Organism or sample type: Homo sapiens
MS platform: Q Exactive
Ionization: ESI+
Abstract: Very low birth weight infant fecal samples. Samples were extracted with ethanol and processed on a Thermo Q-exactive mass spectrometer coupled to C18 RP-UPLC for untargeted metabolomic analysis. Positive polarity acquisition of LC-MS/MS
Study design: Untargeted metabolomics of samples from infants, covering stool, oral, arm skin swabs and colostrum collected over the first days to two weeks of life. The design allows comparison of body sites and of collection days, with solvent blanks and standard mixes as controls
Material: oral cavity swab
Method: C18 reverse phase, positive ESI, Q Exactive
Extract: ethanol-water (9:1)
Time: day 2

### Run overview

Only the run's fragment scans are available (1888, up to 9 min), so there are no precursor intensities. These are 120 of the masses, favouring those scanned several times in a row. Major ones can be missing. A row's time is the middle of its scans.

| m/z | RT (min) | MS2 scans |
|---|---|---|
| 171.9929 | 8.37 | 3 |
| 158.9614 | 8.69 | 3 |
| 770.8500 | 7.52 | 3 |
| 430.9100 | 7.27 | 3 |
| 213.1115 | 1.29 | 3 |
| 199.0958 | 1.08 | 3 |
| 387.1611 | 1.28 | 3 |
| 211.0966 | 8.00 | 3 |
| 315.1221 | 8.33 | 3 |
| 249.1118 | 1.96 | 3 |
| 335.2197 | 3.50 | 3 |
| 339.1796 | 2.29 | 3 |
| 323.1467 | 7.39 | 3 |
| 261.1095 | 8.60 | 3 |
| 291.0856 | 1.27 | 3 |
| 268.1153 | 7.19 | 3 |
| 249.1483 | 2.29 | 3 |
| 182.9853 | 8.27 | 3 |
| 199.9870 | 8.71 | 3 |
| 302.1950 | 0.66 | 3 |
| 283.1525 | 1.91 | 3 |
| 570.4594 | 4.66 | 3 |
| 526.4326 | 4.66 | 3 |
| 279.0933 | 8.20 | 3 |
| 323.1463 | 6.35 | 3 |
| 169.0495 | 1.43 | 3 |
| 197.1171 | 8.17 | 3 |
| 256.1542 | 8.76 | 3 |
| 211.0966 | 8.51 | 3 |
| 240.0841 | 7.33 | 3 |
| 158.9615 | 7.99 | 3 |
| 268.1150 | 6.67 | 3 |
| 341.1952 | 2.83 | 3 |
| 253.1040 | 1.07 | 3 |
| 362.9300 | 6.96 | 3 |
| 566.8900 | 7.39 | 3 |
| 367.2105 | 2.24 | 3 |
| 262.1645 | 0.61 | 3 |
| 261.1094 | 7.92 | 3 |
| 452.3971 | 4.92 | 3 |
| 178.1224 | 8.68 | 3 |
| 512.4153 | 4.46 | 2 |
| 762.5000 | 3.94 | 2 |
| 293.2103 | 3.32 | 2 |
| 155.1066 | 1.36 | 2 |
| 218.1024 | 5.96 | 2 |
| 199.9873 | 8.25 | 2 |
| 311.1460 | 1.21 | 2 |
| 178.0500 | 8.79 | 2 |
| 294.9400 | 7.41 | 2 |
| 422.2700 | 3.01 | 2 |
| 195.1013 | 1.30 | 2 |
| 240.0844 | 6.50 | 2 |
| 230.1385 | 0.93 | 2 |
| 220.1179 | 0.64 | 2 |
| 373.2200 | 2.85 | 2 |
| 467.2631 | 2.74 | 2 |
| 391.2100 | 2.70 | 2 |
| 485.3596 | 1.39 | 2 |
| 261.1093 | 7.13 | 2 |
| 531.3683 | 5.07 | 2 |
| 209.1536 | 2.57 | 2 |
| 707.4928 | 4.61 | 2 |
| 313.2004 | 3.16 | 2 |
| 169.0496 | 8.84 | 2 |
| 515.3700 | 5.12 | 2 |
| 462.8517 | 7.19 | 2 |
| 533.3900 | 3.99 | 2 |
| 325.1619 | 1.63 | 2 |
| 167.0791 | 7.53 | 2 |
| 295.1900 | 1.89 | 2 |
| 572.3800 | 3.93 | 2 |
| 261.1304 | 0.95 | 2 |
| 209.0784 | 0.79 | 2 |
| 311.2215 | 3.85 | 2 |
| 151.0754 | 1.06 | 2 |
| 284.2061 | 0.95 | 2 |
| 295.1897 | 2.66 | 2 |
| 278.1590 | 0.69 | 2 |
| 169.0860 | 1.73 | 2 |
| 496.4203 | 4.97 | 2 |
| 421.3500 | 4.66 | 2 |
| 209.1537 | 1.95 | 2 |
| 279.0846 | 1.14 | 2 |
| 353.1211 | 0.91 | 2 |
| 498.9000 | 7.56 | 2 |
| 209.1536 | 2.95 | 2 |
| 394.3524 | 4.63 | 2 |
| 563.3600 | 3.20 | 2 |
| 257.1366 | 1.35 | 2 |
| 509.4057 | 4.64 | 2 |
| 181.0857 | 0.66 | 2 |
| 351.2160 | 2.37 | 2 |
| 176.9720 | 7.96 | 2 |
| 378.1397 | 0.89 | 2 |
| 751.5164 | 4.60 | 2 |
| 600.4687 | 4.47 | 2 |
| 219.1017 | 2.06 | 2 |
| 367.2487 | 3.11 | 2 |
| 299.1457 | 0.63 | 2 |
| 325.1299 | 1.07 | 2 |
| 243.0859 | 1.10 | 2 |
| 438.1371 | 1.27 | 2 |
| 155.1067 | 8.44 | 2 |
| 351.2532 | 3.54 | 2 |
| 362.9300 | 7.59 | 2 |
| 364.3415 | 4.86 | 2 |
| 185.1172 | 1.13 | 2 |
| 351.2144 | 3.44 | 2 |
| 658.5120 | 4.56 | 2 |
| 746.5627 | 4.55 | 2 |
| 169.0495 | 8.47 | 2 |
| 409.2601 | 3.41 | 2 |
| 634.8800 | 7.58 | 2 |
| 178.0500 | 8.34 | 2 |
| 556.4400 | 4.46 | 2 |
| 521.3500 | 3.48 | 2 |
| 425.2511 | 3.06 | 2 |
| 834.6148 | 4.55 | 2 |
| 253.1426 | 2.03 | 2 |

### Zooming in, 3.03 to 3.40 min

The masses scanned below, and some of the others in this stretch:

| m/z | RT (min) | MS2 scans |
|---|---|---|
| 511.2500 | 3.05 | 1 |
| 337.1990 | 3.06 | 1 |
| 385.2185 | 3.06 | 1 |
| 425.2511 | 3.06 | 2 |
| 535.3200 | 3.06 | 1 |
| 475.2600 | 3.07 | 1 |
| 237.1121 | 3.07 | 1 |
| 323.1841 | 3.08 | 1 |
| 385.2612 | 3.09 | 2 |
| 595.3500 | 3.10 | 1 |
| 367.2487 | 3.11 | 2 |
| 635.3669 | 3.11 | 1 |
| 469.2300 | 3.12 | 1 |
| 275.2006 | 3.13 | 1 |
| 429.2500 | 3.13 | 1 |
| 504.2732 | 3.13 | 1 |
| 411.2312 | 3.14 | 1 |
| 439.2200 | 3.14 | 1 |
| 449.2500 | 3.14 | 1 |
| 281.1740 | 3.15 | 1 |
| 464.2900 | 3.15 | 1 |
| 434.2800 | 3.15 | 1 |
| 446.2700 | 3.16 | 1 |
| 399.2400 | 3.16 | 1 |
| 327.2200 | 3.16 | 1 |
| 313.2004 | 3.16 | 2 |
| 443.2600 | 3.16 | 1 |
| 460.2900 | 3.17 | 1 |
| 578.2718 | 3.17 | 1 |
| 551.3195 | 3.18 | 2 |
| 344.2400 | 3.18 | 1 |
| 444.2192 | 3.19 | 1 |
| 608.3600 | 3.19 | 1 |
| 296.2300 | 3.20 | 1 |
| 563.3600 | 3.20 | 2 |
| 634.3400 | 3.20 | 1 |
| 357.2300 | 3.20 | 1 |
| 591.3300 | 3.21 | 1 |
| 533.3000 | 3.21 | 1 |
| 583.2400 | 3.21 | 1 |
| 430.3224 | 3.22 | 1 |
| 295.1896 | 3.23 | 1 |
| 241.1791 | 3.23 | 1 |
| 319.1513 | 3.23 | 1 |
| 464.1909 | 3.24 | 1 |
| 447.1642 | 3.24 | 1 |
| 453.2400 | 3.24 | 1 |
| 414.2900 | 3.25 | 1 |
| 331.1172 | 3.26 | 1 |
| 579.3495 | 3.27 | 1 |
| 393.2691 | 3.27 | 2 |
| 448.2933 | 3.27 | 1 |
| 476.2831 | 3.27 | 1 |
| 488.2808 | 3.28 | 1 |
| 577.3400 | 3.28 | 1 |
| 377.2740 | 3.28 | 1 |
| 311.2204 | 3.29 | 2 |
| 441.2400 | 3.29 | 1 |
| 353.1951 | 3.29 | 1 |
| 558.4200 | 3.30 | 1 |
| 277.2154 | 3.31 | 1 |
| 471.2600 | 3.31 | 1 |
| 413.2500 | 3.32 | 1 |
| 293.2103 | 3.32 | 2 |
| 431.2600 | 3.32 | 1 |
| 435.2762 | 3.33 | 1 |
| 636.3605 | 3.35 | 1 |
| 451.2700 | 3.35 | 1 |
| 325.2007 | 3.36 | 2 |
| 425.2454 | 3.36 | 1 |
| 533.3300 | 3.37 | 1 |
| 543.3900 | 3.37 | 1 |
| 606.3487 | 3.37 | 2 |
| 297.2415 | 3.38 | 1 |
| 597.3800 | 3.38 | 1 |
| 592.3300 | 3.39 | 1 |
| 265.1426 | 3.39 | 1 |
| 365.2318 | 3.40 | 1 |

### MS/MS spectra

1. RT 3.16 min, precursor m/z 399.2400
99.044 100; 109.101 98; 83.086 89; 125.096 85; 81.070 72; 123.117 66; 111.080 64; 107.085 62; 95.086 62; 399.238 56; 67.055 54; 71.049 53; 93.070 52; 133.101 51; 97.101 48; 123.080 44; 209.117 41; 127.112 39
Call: Best ion formula, uncertain: C21H35O7+.
Peak formulas, by exact mass:
67.055 = C5H7+
71.049 = C4H7O+
81.070 = C6H9+
83.086 = C6H11+
93.070 = C7H9+
95.086 = C7H11+
97.101 = C7H13+
99.044 = C5H7O2+
107.085 = C8H11+
109.101 = C8H13+
111.080 = C7H11O+
123.117 = C9H15+
127.112 = C8H15O+
209.117 = C12H17O3+
399.238 = precursor

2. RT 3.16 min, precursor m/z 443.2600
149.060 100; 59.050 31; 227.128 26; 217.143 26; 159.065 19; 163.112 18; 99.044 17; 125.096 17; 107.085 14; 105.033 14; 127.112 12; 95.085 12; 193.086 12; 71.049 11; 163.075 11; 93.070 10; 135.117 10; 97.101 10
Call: Best ion formula, uncertain: C21H40NaO8+. Another ion of the same compound would help confirm this.
Peak formulas, by exact mass:
59.050 = C3H7O+
71.049 = C4H7O+
93.070 = C7H9+
95.085 = C7H11+
97.101 = C7H13+
99.044 = C5H7O2+
105.033 = C7H5O+
107.085 = C8H11+
127.112 = C8H15O+
135.117 = C10H15+
149.060 = C9H9O2+
159.065 = C7H11O4+
163.075 = C10H11O2+
163.112 = C11H15O+
193.086 = C11H13O3+
217.143 = C11H21O4+
227.128 = C12H19O4+

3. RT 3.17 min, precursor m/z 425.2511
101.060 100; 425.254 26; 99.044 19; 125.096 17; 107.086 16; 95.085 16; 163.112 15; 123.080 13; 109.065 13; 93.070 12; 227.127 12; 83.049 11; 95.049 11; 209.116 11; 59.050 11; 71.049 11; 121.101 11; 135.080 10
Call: Likely formula C21H38O7 ([M+Na]+, ion C21H38NaO7+). This scan alone may not settle the call.
Peak formulas, by exact mass:
59.050 = C3H7O+
71.049 = C4H7O+
83.049 = C5H7O+
93.070 = C7H9+
95.049 = C6H7O+
95.085 = C7H11+
99.044 = C5H7O2+
101.060 = C5H9O2+
107.086 = C8H11+
109.065 = C7H9O+
163.112 = C11H15O+
227.127 = C12H19O4+
425.254 = precursor

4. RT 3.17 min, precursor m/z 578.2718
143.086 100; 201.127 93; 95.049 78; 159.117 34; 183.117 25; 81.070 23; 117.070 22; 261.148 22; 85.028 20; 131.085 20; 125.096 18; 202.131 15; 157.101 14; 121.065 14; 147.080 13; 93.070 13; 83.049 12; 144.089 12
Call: By mass alone: 159.117 C12H15+, 157.101 C12H13+, 143.086 C11H11+, 131.085 C10H11+, 117.070 C9H9+, 93.070 C7H9+, 85.028 C4H5O2+, 81.070 C6H9+. No formula scored well. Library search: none.

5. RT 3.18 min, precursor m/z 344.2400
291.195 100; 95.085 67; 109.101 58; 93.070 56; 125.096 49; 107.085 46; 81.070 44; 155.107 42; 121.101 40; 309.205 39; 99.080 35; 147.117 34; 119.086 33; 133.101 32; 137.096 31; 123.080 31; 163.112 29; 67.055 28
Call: By mass alone: 147.117 C11H15+, 119.086 C9H11+, 109.101 C8H13+, 107.085 C8H11+, 95.085 C7H11+, 93.070 C7H9+, 81.070 C6H9+, 67.055 C5H7+. No formula scored well. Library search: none.

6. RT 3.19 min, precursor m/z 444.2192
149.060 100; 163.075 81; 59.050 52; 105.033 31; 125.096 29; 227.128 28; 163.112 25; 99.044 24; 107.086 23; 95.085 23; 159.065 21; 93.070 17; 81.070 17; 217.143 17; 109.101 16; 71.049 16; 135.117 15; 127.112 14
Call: Best ion formula, uncertain: C21H34NO9+. This scan alone may not settle the call.
Peak formulas, by exact mass:
59.050 = C3H7O+
71.049 = C4H7O+
81.070 = C6H9+
93.070 = C7H9+
95.085 = C7H11+
99.044 = C5H7O2+
105.033 = C7H5O+
107.086 = C8H11+
109.101 = C8H13+
127.112 = C8H15O+
135.117 = C10H15+
149.060 = C9H9O2+
159.065 = C7H11O4+
163.075 = C10H11O2+
163.112 = C11H15O+
217.143 = C11H21O4+
227.128 = C12H19O4+

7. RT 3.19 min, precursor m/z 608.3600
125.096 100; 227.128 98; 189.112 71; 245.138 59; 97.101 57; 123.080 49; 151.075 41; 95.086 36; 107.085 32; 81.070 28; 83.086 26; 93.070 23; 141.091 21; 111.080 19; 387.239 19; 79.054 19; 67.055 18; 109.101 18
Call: Best ion formula, uncertain: C29H54NO12+.
Peak formulas, by exact mass:
67.055 = C5H7+
79.054 = C6H7+
81.070 = C6H9+
83.086 = C6H11+
93.070 = C7H9+
95.086 = C7H11+
97.101 = C7H13+
107.085 = C8H11+
109.101 = C8H13+
111.080 = C7H11O+
141.091 = C8H13O2+
151.075 = C9H11O2+
189.112 = C9H17O4+
227.128 = C12H19O4+
245.138 = C12H21O5+
387.239 = C20H35O7+

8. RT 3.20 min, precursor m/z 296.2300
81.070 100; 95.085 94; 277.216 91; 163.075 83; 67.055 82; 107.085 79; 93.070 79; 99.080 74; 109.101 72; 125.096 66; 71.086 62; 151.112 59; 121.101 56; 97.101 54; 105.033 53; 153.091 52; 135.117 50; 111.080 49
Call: Likely formula C18H30O3 ([M+H]+, ion C18H31O3+). Likely class: Fatty Acyls. What was isolated is the M+1 isotope of that ion.

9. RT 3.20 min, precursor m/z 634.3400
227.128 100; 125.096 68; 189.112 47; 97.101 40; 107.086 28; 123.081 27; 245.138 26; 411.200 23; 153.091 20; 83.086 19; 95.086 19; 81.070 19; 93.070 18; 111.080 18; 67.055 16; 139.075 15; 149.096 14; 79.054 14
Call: By mass alone: 107.086 C8H11+, 97.101 C7H13+, 95.086 C7H11+, 93.070 C7H9+, 83.086 C6H11+, 81.070 C6H9+, 79.054 C6H7+, 67.055 C5H7+. No formula scored well. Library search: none.

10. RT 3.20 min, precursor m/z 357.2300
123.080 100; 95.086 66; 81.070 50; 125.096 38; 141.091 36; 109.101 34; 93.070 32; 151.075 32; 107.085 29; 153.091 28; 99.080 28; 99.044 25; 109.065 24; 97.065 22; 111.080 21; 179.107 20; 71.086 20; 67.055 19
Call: By mass alone: 109.101 C8H13+, 107.085 C8H11+, 95.086 C7H11+, 93.070 C7H9+, 81.070 C6H9+, 71.086 C5H11+, 67.055 C5H7+. No formula scored well. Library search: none.

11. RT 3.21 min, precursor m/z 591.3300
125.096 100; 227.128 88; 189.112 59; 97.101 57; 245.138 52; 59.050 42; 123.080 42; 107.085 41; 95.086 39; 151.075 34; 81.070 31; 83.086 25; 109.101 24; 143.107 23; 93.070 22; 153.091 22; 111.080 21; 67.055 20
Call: By mass alone: 109.101 C8H13+, 107.085 C8H11+, 97.101 C7H13+, 95.086 C7H11+, 93.070 C7H9+, 83.086 C6H11+, 81.070 C6H9+, 67.055 C5H7+, 59.050 C3H7O+. Tentative formulas, best first: C36H47O7+ 0.19. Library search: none.

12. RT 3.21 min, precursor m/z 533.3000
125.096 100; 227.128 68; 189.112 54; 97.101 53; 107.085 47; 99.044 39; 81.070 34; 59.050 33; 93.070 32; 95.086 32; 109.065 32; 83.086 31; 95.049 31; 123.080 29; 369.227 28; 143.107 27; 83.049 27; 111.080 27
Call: By mass alone: 107.085 C8H11+, 97.101 C7H13+, 95.086 C7H11+, 93.070 C7H9+, 83.086 C6H11+, 81.070 C6H9+, 59.050 C3H7O+. Tentative formulas, best first: C30H46O6P+ 0.11; C32H41N2O5+ 0.08. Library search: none.

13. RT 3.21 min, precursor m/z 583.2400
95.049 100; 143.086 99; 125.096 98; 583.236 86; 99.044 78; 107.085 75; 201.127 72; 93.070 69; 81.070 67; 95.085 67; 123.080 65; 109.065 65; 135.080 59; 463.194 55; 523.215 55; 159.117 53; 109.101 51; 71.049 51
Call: Best ion formula, uncertain: C26H40NaO13+. Another ion of the same compound would help confirm this.
Peak formulas, by exact mass:
71.049 = C4H7O+
81.070 = C6H9+
93.070 = C7H9+
95.049 = C6H7O+
95.085 = C7H11+
99.044 = C5H7O2+
107.085 = C8H11+
109.065 = C7H9O+
109.101 = C8H13+
143.086 = C11H11+
159.117 = C12H15+
201.127 = C14H17O+
523.215 = C24H36NaO11+ loss of C2H4O2
583.236 = precursor

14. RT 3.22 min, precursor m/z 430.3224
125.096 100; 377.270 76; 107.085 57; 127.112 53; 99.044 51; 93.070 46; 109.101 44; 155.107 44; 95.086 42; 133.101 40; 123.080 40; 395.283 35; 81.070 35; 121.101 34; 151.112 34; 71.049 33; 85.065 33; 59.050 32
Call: By mass alone: 109.101 C8H13+, 107.085 C8H11+, 95.086 C7H11+, 93.070 C7H9+, 81.070 C6H9+, 71.049 C4H7O+, 59.050 C3H7O+. No formula scored well. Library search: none.

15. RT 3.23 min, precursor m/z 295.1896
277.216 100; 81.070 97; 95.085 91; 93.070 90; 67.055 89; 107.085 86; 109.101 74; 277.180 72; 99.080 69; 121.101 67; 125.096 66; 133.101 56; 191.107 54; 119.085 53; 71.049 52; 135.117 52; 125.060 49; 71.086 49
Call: Best ion formula, uncertain: C17H27O4+.
Peak formulas, by exact mass:
67.055 = C5H7+
71.049 = C4H7O+
71.086 = C5H11+
81.070 = C6H9+
93.070 = C7H9+
95.085 = C7H11+
99.080 = C6H11O+
107.085 = C8H11+
109.101 = C8H13+
119.085 = C9H11+
125.060 = C7H9O2+
135.117 = C10H15+
191.107 = C12H15O2+
277.180 = C17H25O3+ loss of H2O

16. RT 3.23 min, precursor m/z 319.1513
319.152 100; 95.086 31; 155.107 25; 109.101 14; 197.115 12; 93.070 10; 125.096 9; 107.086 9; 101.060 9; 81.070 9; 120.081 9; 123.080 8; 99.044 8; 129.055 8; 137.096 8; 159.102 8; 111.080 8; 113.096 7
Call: By mass alone: 120.081 C8H10N+, 109.101 C8H13+, 107.086 C8H11+, 95.086 C7H11+, 93.070 C7H9+, 81.070 C6H9+. No formula scored well. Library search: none.

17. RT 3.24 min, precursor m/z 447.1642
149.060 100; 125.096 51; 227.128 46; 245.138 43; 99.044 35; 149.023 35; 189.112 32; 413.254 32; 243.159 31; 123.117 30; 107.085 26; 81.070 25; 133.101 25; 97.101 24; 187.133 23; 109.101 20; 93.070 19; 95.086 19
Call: Best ion formula, uncertain: C23H27O9+.
Peak formulas, by exact mass:
81.070 = C6H9+
93.070 = C7H9+
95.086 = C7H11+
97.101 = C7H13+
99.044 = C5H7O2+
107.085 = C8H11+
109.101 = C8H13+
123.117 = C9H15+
149.023 = C8H5O3+
149.060 = C9H9O2+
187.133 = C10H19O3+
189.112 = C9H17O4+
227.128 = C12H19O4+
245.138 = C12H21O5+

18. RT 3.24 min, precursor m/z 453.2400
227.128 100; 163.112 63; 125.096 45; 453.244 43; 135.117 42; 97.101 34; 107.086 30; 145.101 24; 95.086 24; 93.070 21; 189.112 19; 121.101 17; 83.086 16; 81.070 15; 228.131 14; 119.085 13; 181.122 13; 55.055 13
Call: By mass alone: 145.101 C11H13+, 135.117 C10H15+, 119.085 C9H11+, 107.086 C8H11+, 97.101 C7H13+, 95.086 C7H11+, 93.070 C7H9+, 83.086 C6H11+, 81.070 C6H9+, 55.055 C4H7+. No formula scored well. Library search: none.

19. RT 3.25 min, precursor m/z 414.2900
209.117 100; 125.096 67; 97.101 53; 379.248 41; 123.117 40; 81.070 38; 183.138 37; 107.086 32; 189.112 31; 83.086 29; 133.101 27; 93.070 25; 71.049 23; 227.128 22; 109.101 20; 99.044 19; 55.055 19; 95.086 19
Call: By mass alone: 123.117 C9H15+, 109.101 C8H13+, 107.086 C8H11+, 97.101 C7H13+, 95.086 C7H11+, 93.070 C7H9+, 83.086 C6H11+, 81.070 C6H9+, 71.049 C4H7O+, 55.055 C4H7+. No formula scored well. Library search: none.

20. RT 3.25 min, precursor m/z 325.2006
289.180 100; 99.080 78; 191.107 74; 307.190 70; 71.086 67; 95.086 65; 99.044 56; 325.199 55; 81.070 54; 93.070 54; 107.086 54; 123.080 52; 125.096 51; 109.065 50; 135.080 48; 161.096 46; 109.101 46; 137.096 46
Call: A weak lead: FA 18:4;O3, C18H28O5, [M+H]+.
Peak formulas, by exact mass:
71.086 = C5H11+
81.070 = C6H9+
93.070 = C7H9+
95.086 = C7H11+
99.044 = C5H7O2+
99.080 = C6H11O+
107.086 = C8H11+
109.065 = C7H9O+
109.101 = C8H13+
137.096 = C9H13O+
161.096 = C11H13O+
191.107 = C12H15O2+
289.180 = C18H25O3+ loss of 2 H2O
307.190 = C18H27O4+ loss of H2O
325.199 = precursor

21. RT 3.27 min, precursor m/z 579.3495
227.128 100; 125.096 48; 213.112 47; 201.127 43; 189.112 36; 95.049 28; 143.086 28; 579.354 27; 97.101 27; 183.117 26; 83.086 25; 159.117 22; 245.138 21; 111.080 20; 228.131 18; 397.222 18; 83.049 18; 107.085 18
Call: By mass alone: 159.117 C12H15+, 143.086 C11H11+, 107.085 C8H11+, 97.101 C7H13+, 83.086 C6H11+. No formula scored well. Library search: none.

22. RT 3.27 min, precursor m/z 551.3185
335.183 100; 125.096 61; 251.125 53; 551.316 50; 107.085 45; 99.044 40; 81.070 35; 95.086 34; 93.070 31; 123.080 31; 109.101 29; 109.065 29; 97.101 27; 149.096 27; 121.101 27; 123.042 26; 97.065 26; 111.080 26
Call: Best ion formula, uncertain: C28H48NaO9+. Another ion of the same compound would help confirm this.
Peak formulas, by exact mass:
81.070 = C6H9+
93.070 = C7H9+
95.086 = C7H11+
97.065 = C6H9O+
97.101 = C7H13+
99.044 = C5H7O2+
107.085 = C8H11+
109.065 = C7H9O+
109.101 = C8H13+
111.080 = C7H11O+
123.042 = C5H8NaO2+
251.125 = C12H20NaO4+
335.183 = C17H28NaO5+
551.316 = precursor

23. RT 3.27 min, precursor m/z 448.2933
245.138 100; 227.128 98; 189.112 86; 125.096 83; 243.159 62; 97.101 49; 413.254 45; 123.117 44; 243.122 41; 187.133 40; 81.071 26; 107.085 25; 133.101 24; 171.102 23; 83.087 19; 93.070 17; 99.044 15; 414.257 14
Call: Best ion formula, uncertain: C22H42NO8+. This scan alone may not settle the call.
Peak formulas, by exact mass:
83.087 = C6H11+
93.070 = C7H9+
97.101 = C7H13+
99.044 = C5H7O2+
107.085 = C8H11+
123.117 = C9H15+
171.102 = C9H15O3+
187.133 = C10H19O3+
189.112 = C9H17O4+
227.128 = C12H19O4+
243.122 = C12H19O5+
243.159 = C13H23O4+
245.138 = C12H21O5+
413.254 = C22H37O7+ loss of H2O + NH3

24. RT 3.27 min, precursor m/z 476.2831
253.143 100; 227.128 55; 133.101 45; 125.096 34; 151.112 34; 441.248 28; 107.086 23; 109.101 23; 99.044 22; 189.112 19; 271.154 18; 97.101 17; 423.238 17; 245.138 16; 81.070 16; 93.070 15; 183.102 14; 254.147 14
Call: Likely formula C23H38O9 ([M+NH4]+, ion C23H42NO9+). This scan alone may not settle the call.
Peak formulas, by exact mass:
81.070 = C6H9+
93.070 = C7H9+
97.101 = C7H13+
99.044 = C5H7O2+
107.086 = C8H11+
109.101 = C8H13+
151.112 = C10H15O+
183.102 = C10H15O3+
189.112 = C9H17O4+
227.128 = C12H19O4+
245.138 = C12H21O5+
253.143 = C14H21O4+
271.154 = C14H23O5+
423.238 = C23H35O7+ loss of 2 H2O + NH3
441.248 = C23H37O8+ loss of H2O + NH3

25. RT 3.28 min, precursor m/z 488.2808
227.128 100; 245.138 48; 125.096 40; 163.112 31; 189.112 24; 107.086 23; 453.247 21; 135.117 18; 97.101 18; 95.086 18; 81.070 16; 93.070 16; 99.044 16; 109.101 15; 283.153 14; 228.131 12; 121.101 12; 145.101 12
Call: By mass alone: 145.101 C11H13+, 135.117 C10H15+, 109.101 C8H13+, 107.086 C8H11+, 97.101 C7H13+, 95.086 C7H11+, 93.070 C7H9+, 81.070 C6H9+. No formula scored well. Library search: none.

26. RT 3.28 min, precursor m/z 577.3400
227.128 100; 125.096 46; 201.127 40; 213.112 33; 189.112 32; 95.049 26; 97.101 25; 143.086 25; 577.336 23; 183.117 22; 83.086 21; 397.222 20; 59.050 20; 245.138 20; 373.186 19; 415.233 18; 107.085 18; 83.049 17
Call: Best ion formula, uncertain: C32H49O9+. This scan alone may not settle the call.
Peak formulas, by exact mass:
59.050 = C3H7O+
83.049 = C5H7O+
83.086 = C6H11+
95.049 = C6H7O+
97.101 = C7H13+
107.085 = C8H11+
143.086 = C11H11+
183.117 = C14H15+
189.112 = C9H17O4+
201.127 = C14H17O+
213.112 = C11H17O4+
227.128 = C12H19O4+
245.138 = C12H21O5+
373.186 = C18H29O8+
397.222 = C21H33O7+
415.233 = C21H35O8+
577.336 = precursor

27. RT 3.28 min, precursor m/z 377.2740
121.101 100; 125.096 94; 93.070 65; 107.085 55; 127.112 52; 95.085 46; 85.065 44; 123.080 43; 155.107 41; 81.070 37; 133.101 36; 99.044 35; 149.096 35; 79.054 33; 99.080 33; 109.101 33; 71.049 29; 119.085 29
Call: By mass alone: 119.085 C9H11+, 109.101 C8H13+, 107.085 C8H11+, 95.085 C7H11+, 93.070 C7H9+, 81.070 C6H9+, 79.054 C6H7+, 71.049 C4H7O+. No formula scored well. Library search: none.

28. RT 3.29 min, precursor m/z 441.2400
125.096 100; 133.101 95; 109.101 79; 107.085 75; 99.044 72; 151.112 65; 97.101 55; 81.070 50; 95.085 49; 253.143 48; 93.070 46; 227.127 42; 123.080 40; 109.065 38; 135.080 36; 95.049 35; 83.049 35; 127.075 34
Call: Best ion formula, uncertain: C25H38KO4+. This scan alone may not settle the call.
Peak formulas, by exact mass:
81.070 = C6H9+
83.049 = C5H7O+
93.070 = C7H9+
95.049 = C6H7O+
95.085 = C7H11+
97.101 = C7H13+
99.044 = C5H7O2+
107.085 = C8H11+
109.065 = C7H9O+
109.101 = C8H13+
127.075 = C7H11O2+
151.112 = C10H15O+
227.127 = C12H19O4+
253.143 = C14H21O4+

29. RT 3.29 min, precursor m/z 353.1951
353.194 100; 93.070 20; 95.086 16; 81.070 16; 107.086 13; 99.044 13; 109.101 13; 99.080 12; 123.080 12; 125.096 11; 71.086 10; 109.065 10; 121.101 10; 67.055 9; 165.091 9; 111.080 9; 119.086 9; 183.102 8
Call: Likely formula C19H28O6 ([M+H]+, ion C19H29O6+). This scan alone may not settle the call.
Peak formulas, by exact mass:
67.055 = C5H7+
71.086 = C5H11+
81.070 = C6H9+
93.070 = C7H9+
95.086 = C7H11+
99.044 = C5H7O2+
99.080 = C6H11O+
107.086 = C8H11+
109.065 = C7H9O+
109.101 = C8H13+
111.080 = C7H11O+
119.086 = C9H11+
165.091 = C10H13O2+
183.102 = C10H15O3+
353.194 = precursor

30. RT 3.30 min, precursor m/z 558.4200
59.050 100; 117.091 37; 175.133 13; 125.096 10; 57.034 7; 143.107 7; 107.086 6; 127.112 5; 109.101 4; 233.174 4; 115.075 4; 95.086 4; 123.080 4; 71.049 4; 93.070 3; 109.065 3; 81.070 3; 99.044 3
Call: Best structure, with high confidence: PPG (9), CC(O)COC(C)COC(C)COC(C)COC(C)COC(C)COC(C)COC(C)COC(C)CO (C27H56O10, [M+NH4]+). Likely class: Organooxygen compounds.
Chance of each structure for C27H56O10 [M+NH4]+:
PPG (9), CC(O)COC(C)COC(C)COC(C)COC(C)COC(C)COC(C)COC(C)COC(C)CO: 91%
none of these: 9%
Peak formulas, by exact mass:
57.034 = C3H5O+
59.050 = C3H7O+
107.086 = C8H11+
109.101 = C8H13+
117.091 = C6H13O2+
127.112 = C8H15O+
143.107 = C8H15O2+
175.133 = C9H19O3+
233.174 = C12H25O4+

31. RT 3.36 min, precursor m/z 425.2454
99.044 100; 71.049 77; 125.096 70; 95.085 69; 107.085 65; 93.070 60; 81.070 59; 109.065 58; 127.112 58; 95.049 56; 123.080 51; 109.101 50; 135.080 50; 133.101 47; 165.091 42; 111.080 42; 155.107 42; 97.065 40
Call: Best ion formula, uncertain: C25H38KO3+.
Peak formulas, by exact mass:
71.049 = C4H7O+
81.070 = C6H9+
93.070 = C7H9+
95.049 = C6H7O+
95.085 = C7H11+
97.065 = C6H9O+
99.044 = C5H7O2+
107.085 = C8H11+
109.065 = C7H9O+
109.101 = C8H13+
111.080 = C7H11O+
127.112 = C8H15O+
155.107 = C9H15O2+
165.091 = C10H13O2+

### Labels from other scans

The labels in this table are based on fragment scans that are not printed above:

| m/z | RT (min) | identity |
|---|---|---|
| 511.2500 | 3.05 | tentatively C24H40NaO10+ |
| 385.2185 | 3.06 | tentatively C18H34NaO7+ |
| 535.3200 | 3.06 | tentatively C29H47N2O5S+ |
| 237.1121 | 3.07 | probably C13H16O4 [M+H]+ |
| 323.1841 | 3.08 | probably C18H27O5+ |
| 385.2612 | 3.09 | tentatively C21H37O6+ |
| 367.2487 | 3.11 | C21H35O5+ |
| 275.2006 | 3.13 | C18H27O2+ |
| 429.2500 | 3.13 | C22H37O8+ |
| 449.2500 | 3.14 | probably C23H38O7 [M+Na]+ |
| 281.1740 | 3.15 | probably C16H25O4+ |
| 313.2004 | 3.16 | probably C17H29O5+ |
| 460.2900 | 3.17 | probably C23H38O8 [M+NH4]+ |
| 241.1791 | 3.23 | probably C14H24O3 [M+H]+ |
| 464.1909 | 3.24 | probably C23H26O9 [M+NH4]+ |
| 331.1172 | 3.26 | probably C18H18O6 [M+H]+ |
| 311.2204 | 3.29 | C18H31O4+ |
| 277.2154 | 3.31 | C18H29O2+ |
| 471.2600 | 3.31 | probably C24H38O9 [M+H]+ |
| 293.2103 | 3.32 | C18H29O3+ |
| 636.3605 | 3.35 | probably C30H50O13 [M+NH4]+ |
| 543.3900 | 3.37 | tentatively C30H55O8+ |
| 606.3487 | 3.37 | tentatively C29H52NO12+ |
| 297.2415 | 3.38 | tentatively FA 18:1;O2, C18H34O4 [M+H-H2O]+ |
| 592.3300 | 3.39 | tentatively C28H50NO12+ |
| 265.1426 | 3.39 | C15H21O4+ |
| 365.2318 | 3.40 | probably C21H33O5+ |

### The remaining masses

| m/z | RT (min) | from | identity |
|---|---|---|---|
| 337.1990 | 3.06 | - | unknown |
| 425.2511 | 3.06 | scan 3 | probably C21H38O7 [M+Na]+ |
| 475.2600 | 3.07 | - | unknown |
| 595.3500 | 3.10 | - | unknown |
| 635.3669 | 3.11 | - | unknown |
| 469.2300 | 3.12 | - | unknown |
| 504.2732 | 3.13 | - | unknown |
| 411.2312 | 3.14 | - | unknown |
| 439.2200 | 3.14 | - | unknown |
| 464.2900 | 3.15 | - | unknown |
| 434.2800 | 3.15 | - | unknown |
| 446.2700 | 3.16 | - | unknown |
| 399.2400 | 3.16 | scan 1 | tentatively C21H35O7+ |
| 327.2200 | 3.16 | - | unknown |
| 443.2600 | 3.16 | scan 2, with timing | tentatively C21H40NaO8+, though it may just be [M+H]+ of the molecule that gives 460.2900 (C23H38O8) |
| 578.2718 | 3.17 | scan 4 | unknown |
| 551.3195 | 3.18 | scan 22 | tentatively C28H48NaO9+ |
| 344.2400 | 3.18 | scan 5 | unknown |
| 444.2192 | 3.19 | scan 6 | tentatively C21H34NO9+ |
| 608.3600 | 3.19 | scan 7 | tentatively C29H54NO12+ |
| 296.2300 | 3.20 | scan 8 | perhaps an isotope peak of C18H31O3+ |
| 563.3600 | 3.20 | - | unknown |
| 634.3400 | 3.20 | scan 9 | unknown |
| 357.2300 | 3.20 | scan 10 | unknown |
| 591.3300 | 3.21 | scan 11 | unknown |
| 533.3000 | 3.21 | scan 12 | unknown |
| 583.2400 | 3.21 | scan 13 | tentatively C26H40NaO13+ |
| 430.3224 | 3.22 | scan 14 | unknown |
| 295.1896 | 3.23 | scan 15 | tentatively C17H27O4+ |
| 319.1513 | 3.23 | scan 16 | unknown |
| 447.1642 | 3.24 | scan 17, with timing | probably [M+H]+ of the molecule that gives 464.1909 (C23H26O9) |
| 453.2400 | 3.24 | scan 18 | unknown |
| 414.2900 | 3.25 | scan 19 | unknown |
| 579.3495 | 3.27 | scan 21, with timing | probably [M+K]+ of the molecule that gives 558.4200 (PPG (9)), usually a lab contaminant |
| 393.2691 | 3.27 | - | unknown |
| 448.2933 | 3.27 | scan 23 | tentatively C22H42NO8+ |
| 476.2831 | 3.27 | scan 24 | probably C23H38O9 [M+NH4]+ |
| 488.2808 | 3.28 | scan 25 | unknown |
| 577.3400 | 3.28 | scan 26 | tentatively C32H49O9+ |
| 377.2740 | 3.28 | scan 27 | unknown |
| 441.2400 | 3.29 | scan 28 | tentatively C25H38KO4+ |
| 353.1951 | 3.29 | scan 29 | probably C19H28O6 [M+H]+ |
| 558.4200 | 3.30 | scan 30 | PPG (9), C27H56O10 [M+NH4]+, usually a lab contaminant |
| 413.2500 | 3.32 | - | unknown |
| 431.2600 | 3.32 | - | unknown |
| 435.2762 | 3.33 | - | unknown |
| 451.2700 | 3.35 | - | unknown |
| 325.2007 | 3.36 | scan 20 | tentatively FA 18:4;O3, C18H28O5 [M+H]+ |
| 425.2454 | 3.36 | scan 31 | tentatively C25H38KO3+ |
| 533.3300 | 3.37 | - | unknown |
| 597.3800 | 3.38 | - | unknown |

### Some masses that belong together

- At 3.24 min, 2 masses probably come from one molecule, C23H26O9: 464.1909 [M+NH4]+ and 447.1642 [M+H]+.
- At 3.30 min, 2 masses probably come from one molecule, PPG (9) (C27H56O10), usually a lab contaminant: 558.4200 [M+NH4]+ and 579.3495 [M+K]+.